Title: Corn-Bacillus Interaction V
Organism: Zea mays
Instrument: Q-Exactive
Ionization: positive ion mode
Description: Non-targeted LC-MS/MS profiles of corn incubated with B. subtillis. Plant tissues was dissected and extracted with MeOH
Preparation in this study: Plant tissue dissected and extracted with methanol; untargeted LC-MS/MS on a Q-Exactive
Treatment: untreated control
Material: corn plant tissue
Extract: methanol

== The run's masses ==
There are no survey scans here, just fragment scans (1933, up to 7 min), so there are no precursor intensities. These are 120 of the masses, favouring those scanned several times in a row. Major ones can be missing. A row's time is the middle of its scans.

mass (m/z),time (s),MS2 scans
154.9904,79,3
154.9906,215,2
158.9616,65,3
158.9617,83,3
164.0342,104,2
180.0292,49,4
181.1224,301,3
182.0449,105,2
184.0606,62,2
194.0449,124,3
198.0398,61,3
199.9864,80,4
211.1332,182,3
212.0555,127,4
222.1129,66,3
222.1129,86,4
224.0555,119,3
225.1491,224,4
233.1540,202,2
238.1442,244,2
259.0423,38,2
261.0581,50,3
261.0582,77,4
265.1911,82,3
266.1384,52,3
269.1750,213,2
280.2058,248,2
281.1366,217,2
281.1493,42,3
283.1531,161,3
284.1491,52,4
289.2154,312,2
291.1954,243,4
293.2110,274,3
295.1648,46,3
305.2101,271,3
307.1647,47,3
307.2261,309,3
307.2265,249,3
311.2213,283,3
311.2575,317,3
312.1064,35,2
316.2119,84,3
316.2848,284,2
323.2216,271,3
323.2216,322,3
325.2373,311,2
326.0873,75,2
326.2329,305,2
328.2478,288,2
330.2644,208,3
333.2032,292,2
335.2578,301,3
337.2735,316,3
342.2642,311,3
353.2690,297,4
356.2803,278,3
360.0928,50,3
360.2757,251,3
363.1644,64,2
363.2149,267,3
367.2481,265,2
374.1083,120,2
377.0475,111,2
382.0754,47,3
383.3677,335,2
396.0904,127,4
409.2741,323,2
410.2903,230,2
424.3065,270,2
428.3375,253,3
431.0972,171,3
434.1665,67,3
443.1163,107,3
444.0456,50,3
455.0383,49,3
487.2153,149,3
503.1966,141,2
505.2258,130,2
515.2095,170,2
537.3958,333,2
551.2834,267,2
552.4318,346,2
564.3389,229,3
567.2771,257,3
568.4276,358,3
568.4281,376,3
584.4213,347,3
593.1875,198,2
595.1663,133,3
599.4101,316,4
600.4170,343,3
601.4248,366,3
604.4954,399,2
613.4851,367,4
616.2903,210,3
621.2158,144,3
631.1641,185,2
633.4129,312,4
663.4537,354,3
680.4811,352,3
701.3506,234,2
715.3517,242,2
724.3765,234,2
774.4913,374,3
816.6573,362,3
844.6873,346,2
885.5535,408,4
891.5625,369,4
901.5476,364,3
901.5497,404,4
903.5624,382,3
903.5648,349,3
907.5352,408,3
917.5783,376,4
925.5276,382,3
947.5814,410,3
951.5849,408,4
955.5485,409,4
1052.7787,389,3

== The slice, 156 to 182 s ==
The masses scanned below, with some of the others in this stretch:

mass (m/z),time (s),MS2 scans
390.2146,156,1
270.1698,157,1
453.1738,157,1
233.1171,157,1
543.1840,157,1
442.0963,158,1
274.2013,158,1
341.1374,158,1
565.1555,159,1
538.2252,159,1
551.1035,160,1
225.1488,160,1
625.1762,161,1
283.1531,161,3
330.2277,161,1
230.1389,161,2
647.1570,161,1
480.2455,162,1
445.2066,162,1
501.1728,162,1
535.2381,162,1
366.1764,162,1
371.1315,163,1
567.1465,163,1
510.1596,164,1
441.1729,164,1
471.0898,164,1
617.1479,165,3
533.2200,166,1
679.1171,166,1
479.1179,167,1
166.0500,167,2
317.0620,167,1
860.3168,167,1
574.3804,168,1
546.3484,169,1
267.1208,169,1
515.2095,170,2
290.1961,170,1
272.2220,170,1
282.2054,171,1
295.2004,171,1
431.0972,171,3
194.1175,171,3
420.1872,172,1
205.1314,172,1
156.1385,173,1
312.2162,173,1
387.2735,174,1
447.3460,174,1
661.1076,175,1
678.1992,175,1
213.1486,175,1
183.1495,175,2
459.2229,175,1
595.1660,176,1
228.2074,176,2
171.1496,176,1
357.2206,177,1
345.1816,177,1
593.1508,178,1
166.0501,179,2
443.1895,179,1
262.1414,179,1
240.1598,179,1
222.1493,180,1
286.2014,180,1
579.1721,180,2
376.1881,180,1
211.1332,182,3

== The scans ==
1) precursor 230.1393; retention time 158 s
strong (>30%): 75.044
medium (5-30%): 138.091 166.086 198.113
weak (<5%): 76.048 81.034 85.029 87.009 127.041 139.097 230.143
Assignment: Likely formula C11H19NO4 ([M+H]+, ion C11H20NO4+).
Peak formulas, by exact mass: m/z 198.113 C10H16NO3+ loss of CH4O; m/z 166.086 C9H12NO2+; m/z 138.091 C8H12NO+ loss of C3H8O3; m/z 85.029 C4H5O2+ loss of C7H15NO2; m/z 75.044 C3H7O2+ loss of C8H13NO2

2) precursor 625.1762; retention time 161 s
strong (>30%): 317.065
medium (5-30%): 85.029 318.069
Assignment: isorhamnetin-3-O-rutinoside, C28H32O16, [M+H]+, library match (level 2). SMILES OC1C(OCC2OC(Oc3c(-c4ccc(O)c(OC)c4)oc4cc(O)cc(O)c4c3=O)C(O)C(O)C2O)OC(C)C(O)C1O The spectrum does not separate it from Isorhamnetin 3-O-neohesperidoside (COc1cc(-c2oc3cc(O)cc(O)c3c(=O)c2OC2OC(CO)C(O)C(O)C2OC2OC(C)C(O)C(O)C2O)ccc1O). Class: Flavonoids.
Peak formulas, by exact mass: m/z 317.065 C16H13O7+; m/z 85.029 C4H5O2+

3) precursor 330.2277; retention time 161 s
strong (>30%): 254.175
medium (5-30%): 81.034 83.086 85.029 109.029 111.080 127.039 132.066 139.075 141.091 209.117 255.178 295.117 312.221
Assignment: Ion formula probably C17H32NO5+. A better scan would help confirm this.
Peak formulas, by exact mass: m/z 254.175 C14H24NO3+ loss of C3H8O2; m/z 141.091 C8H13O2+ loss of C9H19NO3; m/z 139.075 C8H11O2+ loss of C9H21NO3; m/z 127.039 C6H7O3+; m/z 111.080 C7H11O+; m/z 109.029 C6H5O2+; m/z 85.029 C4H5O2+; m/z 83.086 C6H11+; m/z 81.034 C5H5O+

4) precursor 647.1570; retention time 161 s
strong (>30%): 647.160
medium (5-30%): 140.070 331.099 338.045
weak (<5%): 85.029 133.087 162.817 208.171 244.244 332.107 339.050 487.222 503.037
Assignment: Appears at about the same time as scan 2, and the two masses fit one molecule, C28H32O16, as [M+H]+ there and [M+Na]+ here. [M+Na]+ of C28H32O16; probably isorhamnetin-3-O-rutinoside, COc1cc(-c2oc3cc(O)cc(O)c3c(=O)c2OC2OC(COC3OC(C)C(O)C(O)C3O)C(O)C(O)C2O)ccc1O or a near isomer. Class: Flavonoids. A better scan would help confirm this.
Peak formulas, by exact mass: m/z 647.160 C28H32NaO16+ precursor; m/z 339.050 C18H11O7+; m/z 331.099 C12H20NaO9+; m/z 85.029 C4H5O2+
Ranked candidates for C28H32O16 [M+Na]+: isorhamnetin-3-O-rutinoside, COc1cc(-c2oc3cc(O)cc(O)c3c(=O)c2OC2OC(COC3OC(C)C(O)C(O)C3O)C(O)C(O)C2O)ccc1O, p=0.13; Isorhamnetin 3-O-neohesperidoside, COc1cc(-c2oc3cc(O)cc(O)c3c(=O)c2OC2OC(CO)C(O)C(O)C2OC2OC(C)C(O)C(O)C2O)ccc1O, p=0.08; 7-O-Methylrutin, COc1cc(O)c2c(=O)c(OC3OC(COC4OC(C)C(O)C(O)C4O)C(O)C(O)C3O)c(-c3ccc(O)c(O)c3)oc2c1, p=0.04; something else, p=0.75

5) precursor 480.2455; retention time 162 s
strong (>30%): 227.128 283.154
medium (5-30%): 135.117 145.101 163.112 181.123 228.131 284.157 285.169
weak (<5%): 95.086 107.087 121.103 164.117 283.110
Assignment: Ion formula probably C21H38NO11+.
Peak formulas, by exact mass: m/z 285.169 C15H25O5+ loss of C6H13NO6; m/z 283.154 C15H23O5+ loss of C6H15NO6; m/z 227.128 C12H19O4+; m/z 181.123 C11H17O2+; m/z 163.112 C11H15O+; m/z 145.101 C11H13+; m/z 135.117 C10H15+; m/z 95.086 C7H11+

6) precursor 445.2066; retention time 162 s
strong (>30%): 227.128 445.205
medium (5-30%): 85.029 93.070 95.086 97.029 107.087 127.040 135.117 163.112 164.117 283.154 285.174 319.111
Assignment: Losses from the precursor: C6H10O5 to 283.154. Small ions: 163.112 C11H15O+, 135.117 C10H15+, 97.029 C5H5O2+, 95.086 C7H11+, 93.070 C7H9+. No formula scored well. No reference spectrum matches.

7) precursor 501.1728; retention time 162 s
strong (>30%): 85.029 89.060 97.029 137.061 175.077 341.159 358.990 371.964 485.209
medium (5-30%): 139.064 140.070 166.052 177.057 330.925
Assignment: Small ions: 97.029 C5H5O2+, 89.060 C4H9O2+. Possible markers: 89.060 (polyethylene glycol unit). No formula scored well. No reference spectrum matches.

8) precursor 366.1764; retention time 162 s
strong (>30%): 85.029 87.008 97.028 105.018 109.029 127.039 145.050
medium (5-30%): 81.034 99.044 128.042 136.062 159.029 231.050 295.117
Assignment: Likely formula C15H24O9 ([M+NH4]+, ion C15H28NO9+).
Peak formulas, by exact mass: m/z 295.117 C15H19O6+; m/z 159.029 C6H7O5+; m/z 145.050 C6H9O4+; m/z 127.039 C6H7O3+; m/z 109.029 C6H5O2+; m/z 105.018 C3H5O4+; m/z 99.044 C5H7O2+; m/z 97.028 C5H5O2+; m/z 87.008 C3H3O3+; m/z 85.029 C4H5O2+; m/z 81.034 C5H5O+
Ranked candidates for C15H24O9 [M+NH4]+: CCC=CCCOC1OC(COC(=O)CC(=O)O)C(O)C(O)C1O, p=0.43; something else, p=0.57

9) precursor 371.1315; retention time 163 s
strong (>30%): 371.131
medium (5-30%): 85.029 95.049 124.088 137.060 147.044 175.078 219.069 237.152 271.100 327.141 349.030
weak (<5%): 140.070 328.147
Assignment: Elutes with scan 8, and together they fit one molecule, C15H24O9, as [M+NH4]+ there and [M+Na]+ here. So this ion is probably C15H24NaO9+.
Peak formulas, by exact mass: m/z 371.131 C15H24NaO9+ precursor; m/z 327.141 C14H24NaO7+ loss of CO2; m/z 147.044 C9H7O2+; m/z 137.060 C8H9O2+; m/z 95.049 C6H7O+; m/z 85.029 C4H5O2+

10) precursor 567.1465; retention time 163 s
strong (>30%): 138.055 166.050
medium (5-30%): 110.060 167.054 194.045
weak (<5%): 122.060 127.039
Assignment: Small ions: 138.055 C7H8NO2+, 110.060 C6H8NO+. No formula scored well. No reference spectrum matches.

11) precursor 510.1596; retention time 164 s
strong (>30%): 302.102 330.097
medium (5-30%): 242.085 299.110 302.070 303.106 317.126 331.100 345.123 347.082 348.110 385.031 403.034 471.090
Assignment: Ion formula probably C23H28NO12+. A better scan would help confirm this.
Peak formulas, by exact mass: m/z 330.097 C17H16NO6+ loss of C6H12O6; m/z 302.102 C16H16NO5+

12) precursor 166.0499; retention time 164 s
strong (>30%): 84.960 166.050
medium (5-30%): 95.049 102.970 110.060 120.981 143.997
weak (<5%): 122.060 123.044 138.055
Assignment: Probably not a sample metabolite as such: calcium adduct ion, CaC2H12N3O3+.

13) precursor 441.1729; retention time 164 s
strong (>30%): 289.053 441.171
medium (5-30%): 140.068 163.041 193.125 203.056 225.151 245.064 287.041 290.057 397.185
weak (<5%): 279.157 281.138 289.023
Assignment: Likely formula C19H30O10 ([M+Na]+, ion C19H30NaO10+). Another ion of the same compound would help confirm this.
Peak formulas, by exact mass: m/z 441.171 C19H30NaO10+ precursor; m/z 397.185 C18H30NaO8+ loss of CO2; m/z 289.053 C9H14NaO9+ loss of C10H16O; m/z 203.056 C8H11O6+

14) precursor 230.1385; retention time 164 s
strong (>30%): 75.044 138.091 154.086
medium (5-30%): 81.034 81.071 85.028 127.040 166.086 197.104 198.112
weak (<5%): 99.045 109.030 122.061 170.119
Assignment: Likely formula C11H19NO4 ([M+H]+, ion C11H20NO4+).
Peak formulas, by exact mass: m/z 198.112 C10H16NO3+ loss of CH4O; m/z 166.086 C9H12NO2+; m/z 154.086 C8H12NO2+ loss of C3H8O2; m/z 138.091 C8H12NO+ loss of C3H8O3; m/z 99.045 C5H7O2+ loss of C6H13NO2; m/z 85.028 C4H5O2+ loss of C7H15NO2; m/z 81.071 C6H9+ loss of C5H11NO4; m/z 81.034 C5H5O+ loss of C6H15NO3; m/z 75.044 C3H7O2+ loss of C8H13NO2

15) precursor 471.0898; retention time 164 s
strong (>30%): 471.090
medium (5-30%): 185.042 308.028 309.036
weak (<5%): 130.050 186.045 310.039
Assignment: [M+Na]+ of C21H20O11; probably Kaempferol-3-O-glucoside, O=c1c(OC2OC(CO)C(O)C(O)C2O)c(-c2ccc(O)cc2)oc2cc(O)cc(O)c12 or a near isomer.
Peak formulas, by exact mass: m/z 471.090 C21H20NaO11+ precursor; m/z 309.036 C15H10NaO6+ loss of C6H10O5; m/z 308.028 C15H9NaO6+•; m/z 185.042 C6H10NaO5+

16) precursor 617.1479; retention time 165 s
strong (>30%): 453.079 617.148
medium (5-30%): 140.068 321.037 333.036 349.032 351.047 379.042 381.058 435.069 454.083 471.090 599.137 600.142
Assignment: [M+Na]+ of C27H30O15; probably 2''-O-rhamnosylisoorietin, CC1OC(OC2C(c3c(O)cc4oc(-c5ccc(O)c(O)c5)cc(=O)c4c3O)OC(CO)C(O)C2O)C(O)C(O)C1O or a near isomer.
Peak formulas, by exact mass: m/z 617.148 C27H30NaO15+ precursor; m/z 599.137 C27H28NaO14+ loss of H2O; m/z 471.090 C21H20NaO11+ loss of C6H10O4; m/z 453.079 C21H18NaO10+ loss of C6H12O5; m/z 435.069 C21H16NaO9+ loss of C6H14O6; m/z 381.058 C18H14NaO8+; m/z 379.042 C18H12NaO8+; m/z 351.047 C17H12NaO7+; m/z 349.032 C17H10NaO7+; m/z 333.036 C17H10NaO6+; m/z 321.037 C16H10NaO6+
Ranked candidates for C27H30O15 [M+Na]+: 2''-O-rhamnosylisoorietin, CC1OC(OC2C(c3c(O)cc4oc(-c5ccc(O)c(O)c5)cc(=O)c4c3O)OC(CO)C(O)C2O)C(O)C(O)C1O, p=0.33; Orientin 2''-O-rhamnoside, CC1OC(OC2C(c3c(O)cc(O)c4c(=O)cc(-c5ccc(O)c(O)c5)oc34)OC(CO)C(O)C2O)C(O)C(O)C1O, p=0.04; something else, p=0.63

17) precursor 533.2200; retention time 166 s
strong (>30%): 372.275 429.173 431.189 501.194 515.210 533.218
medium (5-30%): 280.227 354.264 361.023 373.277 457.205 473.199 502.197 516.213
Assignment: Likely formula C22H38O13 ([M+Na]+, ion C22H38NaO13+).
Peak formulas, by exact mass: m/z 533.218 C22H38NaO13+ precursor; m/z 515.210 C22H36NaO12+ loss of H2O; m/z 501.194 C21H34NaO12+ loss of CH4O; m/z 473.199 C20H34NaO11+ loss of C2H4O2; m/z 457.205 C20H34NaO10+ loss of C2H4O3; m/z 431.189 C18H32NaO10+ loss of C4H6O3; m/z 429.173 C18H30NaO10+ loss of C4H8O3

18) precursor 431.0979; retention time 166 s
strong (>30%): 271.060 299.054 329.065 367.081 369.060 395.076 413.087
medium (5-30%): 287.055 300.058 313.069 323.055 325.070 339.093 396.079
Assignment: Likely formula C21H18O10 ([M+H]+, ion C21H19O10+). Class: Flavonoids.
Peak formulas, by exact mass: m/z 413.087 C21H17O9+ loss of H2O; m/z 395.076 C21H15O8+ loss of 2 H2O; m/z 369.060 C19H13O8+ loss of C2H6O2; m/z 367.081 C20H15O7+ loss of CH2O2 + H2O; m/z 329.065 C17H13O7+ loss of C4H6O3; m/z 325.070 C18H13O6+ loss of C3H6O4; m/z 323.055 C18H11O6+ loss of C3H8O4; m/z 313.069 C17H13O6+ loss of C4H6O4; m/z 299.054 C16H11O6+ loss of C5H8O4; m/z 287.055 C15H11O6+ loss of C6H8O4; m/z 271.060 C15H11O5+ loss of C6H8O5
Ranked candidates for C21H18O10 [M+H]+: Derhamnosylmaysin, CC1OC(c2c(O)cc3oc(-c4ccc(O)c(O)c4)cc(=O)c3c2O)C(O)C(O)C1=O, p=0.12; something else, p=0.88

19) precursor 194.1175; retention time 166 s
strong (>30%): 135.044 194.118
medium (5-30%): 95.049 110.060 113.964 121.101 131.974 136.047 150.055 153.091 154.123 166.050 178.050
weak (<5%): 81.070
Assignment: Ion formula probably C11H16NO2+.
Peak formulas, by exact mass: m/z 194.118 C11H16NO2+ precursor; m/z 153.091 C9H13O2+ loss of C2H3N; m/z 150.055 C8H8NO2+ loss of C3H8; m/z 135.044 C8H7O2+ loss of C3H9N; m/z 110.060 C6H8NO+ loss of C5H8O; m/z 95.049 C6H7O+ loss of C5H9NO; m/z 81.070 C6H9+ loss of C5H7NO2

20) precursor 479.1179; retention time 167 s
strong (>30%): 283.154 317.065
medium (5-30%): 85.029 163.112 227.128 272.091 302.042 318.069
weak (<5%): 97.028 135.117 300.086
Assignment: The ion is C22H23O12+. Class: Flavonoids.
Peak formulas, by exact mass: m/z 317.065 C16H13O7+ loss of C6H10O5; m/z 163.112 C11H15O+; m/z 135.117 C10H15+; m/z 85.029 C4H5O2+

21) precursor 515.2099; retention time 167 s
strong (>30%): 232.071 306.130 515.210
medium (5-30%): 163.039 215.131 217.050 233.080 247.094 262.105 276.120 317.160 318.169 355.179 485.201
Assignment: Ion formula probably C22H36NaO12+. Another ion of the same compound would help confirm this.
Peak formulas, by exact mass: m/z 515.210 C22H36NaO12+ precursor; m/z 485.201 C21H34NaO11+ loss of CH2O; m/z 317.160 C15H25O7+ loss of C7H11NaO5; m/z 247.094 C12H16NaO4+; m/z 233.080 C11H14NaO4+; m/z 232.071 C11H13NaO4+•; m/z 217.050 C12H9O4+; m/z 163.039 C9H7O3+

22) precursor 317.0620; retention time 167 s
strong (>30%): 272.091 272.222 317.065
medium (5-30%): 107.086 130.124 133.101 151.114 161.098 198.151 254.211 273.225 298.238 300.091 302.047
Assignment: Small ions: 133.101 C10H13+, 107.086 C8H11+. No formula scored well. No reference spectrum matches.

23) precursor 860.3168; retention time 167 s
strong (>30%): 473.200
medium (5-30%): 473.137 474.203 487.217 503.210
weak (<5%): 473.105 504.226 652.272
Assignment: Ion formula probably C42H51N3NaO15+. Another ion of the same compound would help confirm this.

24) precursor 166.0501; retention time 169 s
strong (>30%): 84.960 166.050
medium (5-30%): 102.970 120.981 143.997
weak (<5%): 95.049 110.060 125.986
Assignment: Probably not a sample metabolite as such: calcium adduct ion, CaC2H12N3O3+.

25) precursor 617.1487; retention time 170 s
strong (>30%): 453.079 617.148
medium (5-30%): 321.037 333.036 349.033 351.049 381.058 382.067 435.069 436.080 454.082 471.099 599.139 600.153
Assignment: [M+Na]+ of C27H30O15; probably 2''-O-rhamnosylisoorietin, CC1OC(OC2C(c3c(O)cc4oc(-c5ccc(O)c(O)c5)cc(=O)c4c3O)OC(CO)C(O)C2O)C(O)C(O)C1O or a near isomer.
Peak formulas, by exact mass: m/z 617.148 C27H30NaO15+ precursor; m/z 599.139 C27H28NaO14+ loss of H2O; m/z 453.079 C21H18NaO10+ loss of C6H12O5; m/z 435.069 C21H16NaO9+ loss of C6H14O6; m/z 381.058 C18H14NaO8+; m/z 349.033 C17H10NaO7+; m/z 333.036 C17H10NaO6+; m/z 321.037 C16H10NaO6+
Ranked candidates for C27H30O15 [M+Na]+: 2''-O-rhamnosylisoorietin, CC1OC(OC2C(c3c(O)cc4oc(-c5ccc(O)c(O)c5)cc(=O)c4c3O)OC(CO)C(O)C2O)C(O)C(O)C1O, p=0.32; Orientin 2''-O-rhamnoside, CC1OC(OC2C(c3c(O)cc(O)c4c(=O)cc(-c5ccc(O)c(O)c5)oc34)OC(CO)C(O)C2O)C(O)C(O)C1O, p=0.04; something else, p=0.64

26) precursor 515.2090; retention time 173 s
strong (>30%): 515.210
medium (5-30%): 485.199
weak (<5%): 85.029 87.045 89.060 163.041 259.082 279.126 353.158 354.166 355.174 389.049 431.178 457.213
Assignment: Ion formula probably C22H36NaO12+.
Peak formulas, by exact mass: m/z 515.210 C22H36NaO12+ precursor; m/z 485.199 C21H34NaO11+ loss of CH2O; m/z 353.158 C16H26NaO7+ loss of C6H10O5; m/z 259.082 C11H15O7+; m/z 89.060 C4H9O2+; m/z 87.045 C4H7O2+; m/z 85.029 C4H5O2+

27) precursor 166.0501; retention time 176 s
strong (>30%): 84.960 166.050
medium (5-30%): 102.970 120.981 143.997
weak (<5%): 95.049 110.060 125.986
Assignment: Probably not a sample metabolite as such: calcium adduct ion, CaC2H12N3O3+.

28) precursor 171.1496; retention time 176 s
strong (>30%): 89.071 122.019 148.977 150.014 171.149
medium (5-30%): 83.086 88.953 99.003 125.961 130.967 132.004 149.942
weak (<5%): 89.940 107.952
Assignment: Ion formula probably C9H19N2O+. The call may need more than this one scan. Much of the strong signal is not assigned to this ion.

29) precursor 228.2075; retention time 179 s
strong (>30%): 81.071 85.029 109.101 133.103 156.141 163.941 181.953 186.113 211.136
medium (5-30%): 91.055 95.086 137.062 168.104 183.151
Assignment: Ion formula probably C12H26N3O+. A better scan would help confirm this.

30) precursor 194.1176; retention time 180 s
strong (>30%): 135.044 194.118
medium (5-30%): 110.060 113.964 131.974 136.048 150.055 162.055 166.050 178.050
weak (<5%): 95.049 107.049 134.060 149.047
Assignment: Likely formula C11H15NO2 ([M+H]+, ion C11H16NO2+).
Peak formulas, by exact mass: m/z 194.118 C11H16NO2+ precursor; m/z 150.055 C8H8NO2+ loss of C3H8; m/z 135.044 C8H7O2+ loss of C3H9N; m/z 134.060 C8H8NO+ loss of C3H8O; m/z 110.060 C6H8NO+ loss of C5H8O; m/z 107.049 C7H7O+ loss of C4H9NO; m/z 95.049 C6H7O+ loss of C5H9NO

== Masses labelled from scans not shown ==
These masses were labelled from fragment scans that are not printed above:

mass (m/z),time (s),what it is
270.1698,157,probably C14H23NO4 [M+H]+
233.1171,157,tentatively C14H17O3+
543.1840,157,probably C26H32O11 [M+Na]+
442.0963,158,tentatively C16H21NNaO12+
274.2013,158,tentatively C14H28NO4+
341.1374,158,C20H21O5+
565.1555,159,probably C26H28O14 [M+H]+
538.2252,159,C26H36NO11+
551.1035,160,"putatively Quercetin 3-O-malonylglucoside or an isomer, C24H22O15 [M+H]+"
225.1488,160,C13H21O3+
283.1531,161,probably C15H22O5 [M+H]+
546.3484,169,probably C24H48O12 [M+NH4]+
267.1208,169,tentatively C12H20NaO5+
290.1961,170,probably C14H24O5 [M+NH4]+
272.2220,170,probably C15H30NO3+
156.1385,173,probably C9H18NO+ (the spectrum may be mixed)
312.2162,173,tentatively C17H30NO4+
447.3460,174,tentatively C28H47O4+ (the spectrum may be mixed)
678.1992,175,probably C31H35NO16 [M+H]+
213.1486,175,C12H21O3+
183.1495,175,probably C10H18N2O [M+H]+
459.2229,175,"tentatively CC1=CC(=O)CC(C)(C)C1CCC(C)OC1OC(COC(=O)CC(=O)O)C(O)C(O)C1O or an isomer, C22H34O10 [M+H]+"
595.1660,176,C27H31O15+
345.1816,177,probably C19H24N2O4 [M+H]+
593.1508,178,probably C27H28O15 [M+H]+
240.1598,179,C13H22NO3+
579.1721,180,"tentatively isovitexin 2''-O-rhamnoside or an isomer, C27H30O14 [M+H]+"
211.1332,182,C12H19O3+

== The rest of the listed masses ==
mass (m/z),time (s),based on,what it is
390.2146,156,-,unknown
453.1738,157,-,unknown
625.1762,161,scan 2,"putatively isorhamnetin-3-O-rutinoside or an isomer, C28H32O16 [M+H]+"
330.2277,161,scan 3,tentatively C17H32NO5+
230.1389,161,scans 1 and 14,probably C11H19NO4 [M+H]+
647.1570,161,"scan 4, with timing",probably [M+Na]+ of the molecule that gives 625.1762 (putatively isorhamnetin-3-O-rutinoside or an isomer)
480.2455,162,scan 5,tentatively C21H38NO11+
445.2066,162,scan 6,unknown
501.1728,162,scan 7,unknown
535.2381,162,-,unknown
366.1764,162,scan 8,probably C15H24O9 [M+NH4]+
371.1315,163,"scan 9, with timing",probably [M+Na]+ of the molecule that gives 366.1764 (C15H24O9)
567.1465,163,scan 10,unknown
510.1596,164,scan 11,tentatively C23H28NO12+
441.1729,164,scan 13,probably C19H30O10 [M+Na]+
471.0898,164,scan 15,"likely Kaempferol-3-O-glucoside or an isomer, C21H20O11 [M+Na]+"
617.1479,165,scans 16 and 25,"likely 2''-O-rhamnosylisoorietin or an isomer, C27H30O15 [M+Na]+"
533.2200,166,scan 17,probably C22H38O13 [M+Na]+
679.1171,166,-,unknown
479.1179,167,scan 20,C22H23O12+
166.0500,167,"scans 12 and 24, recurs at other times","probably a calcium adduct ion (perhaps background, or a peak's tail)"
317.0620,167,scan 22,unknown
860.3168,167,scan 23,tentatively C42H51N3NaO15+
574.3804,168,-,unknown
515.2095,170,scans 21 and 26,tentatively C22H36NaO12+
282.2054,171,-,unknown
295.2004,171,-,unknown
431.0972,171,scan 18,probably C21H18O10 [M+H]+
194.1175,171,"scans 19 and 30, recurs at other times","probably C11H15NO2 [M+H]+ (perhaps background, or a peak's tail)"
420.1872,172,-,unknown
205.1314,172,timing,probably [M+Na]+ of the molecule that gives 183.1495 (C10H18N2O)
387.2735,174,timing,probably [2M+Na]+ of the molecule that gives 183.1495 (C10H18N2O)
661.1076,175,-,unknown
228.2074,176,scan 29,tentatively C12H26N3O+
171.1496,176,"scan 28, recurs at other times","tentatively C9H19N2O+ (the spectrum may be mixed) (perhaps background, or a peak's tail)"
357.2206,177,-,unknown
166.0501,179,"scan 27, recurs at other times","probably a calcium adduct ion (perhaps background, or a peak's tail)"
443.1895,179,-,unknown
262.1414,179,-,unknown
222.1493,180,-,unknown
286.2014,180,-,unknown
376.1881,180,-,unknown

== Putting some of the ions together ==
- At 161 s, 2 masses probably come from one molecule, putatively isorhamnetin-3-O-rutinoside or an isomer (C28H32O16): 625.1762 [M+H]+ and 647.1570 [M+Na]+.
- At 162 s, 2 masses probably come from one molecule, C15H24O9: 366.1764 [M+NH4]+ and 371.1315 [M+Na]+.
- At 175 s, 3 masses probably come from one molecule, C10H18N2O: 183.1495 [M+H]+, 205.1314 [M+Na]+ and 387.2735 [2M+Na]+.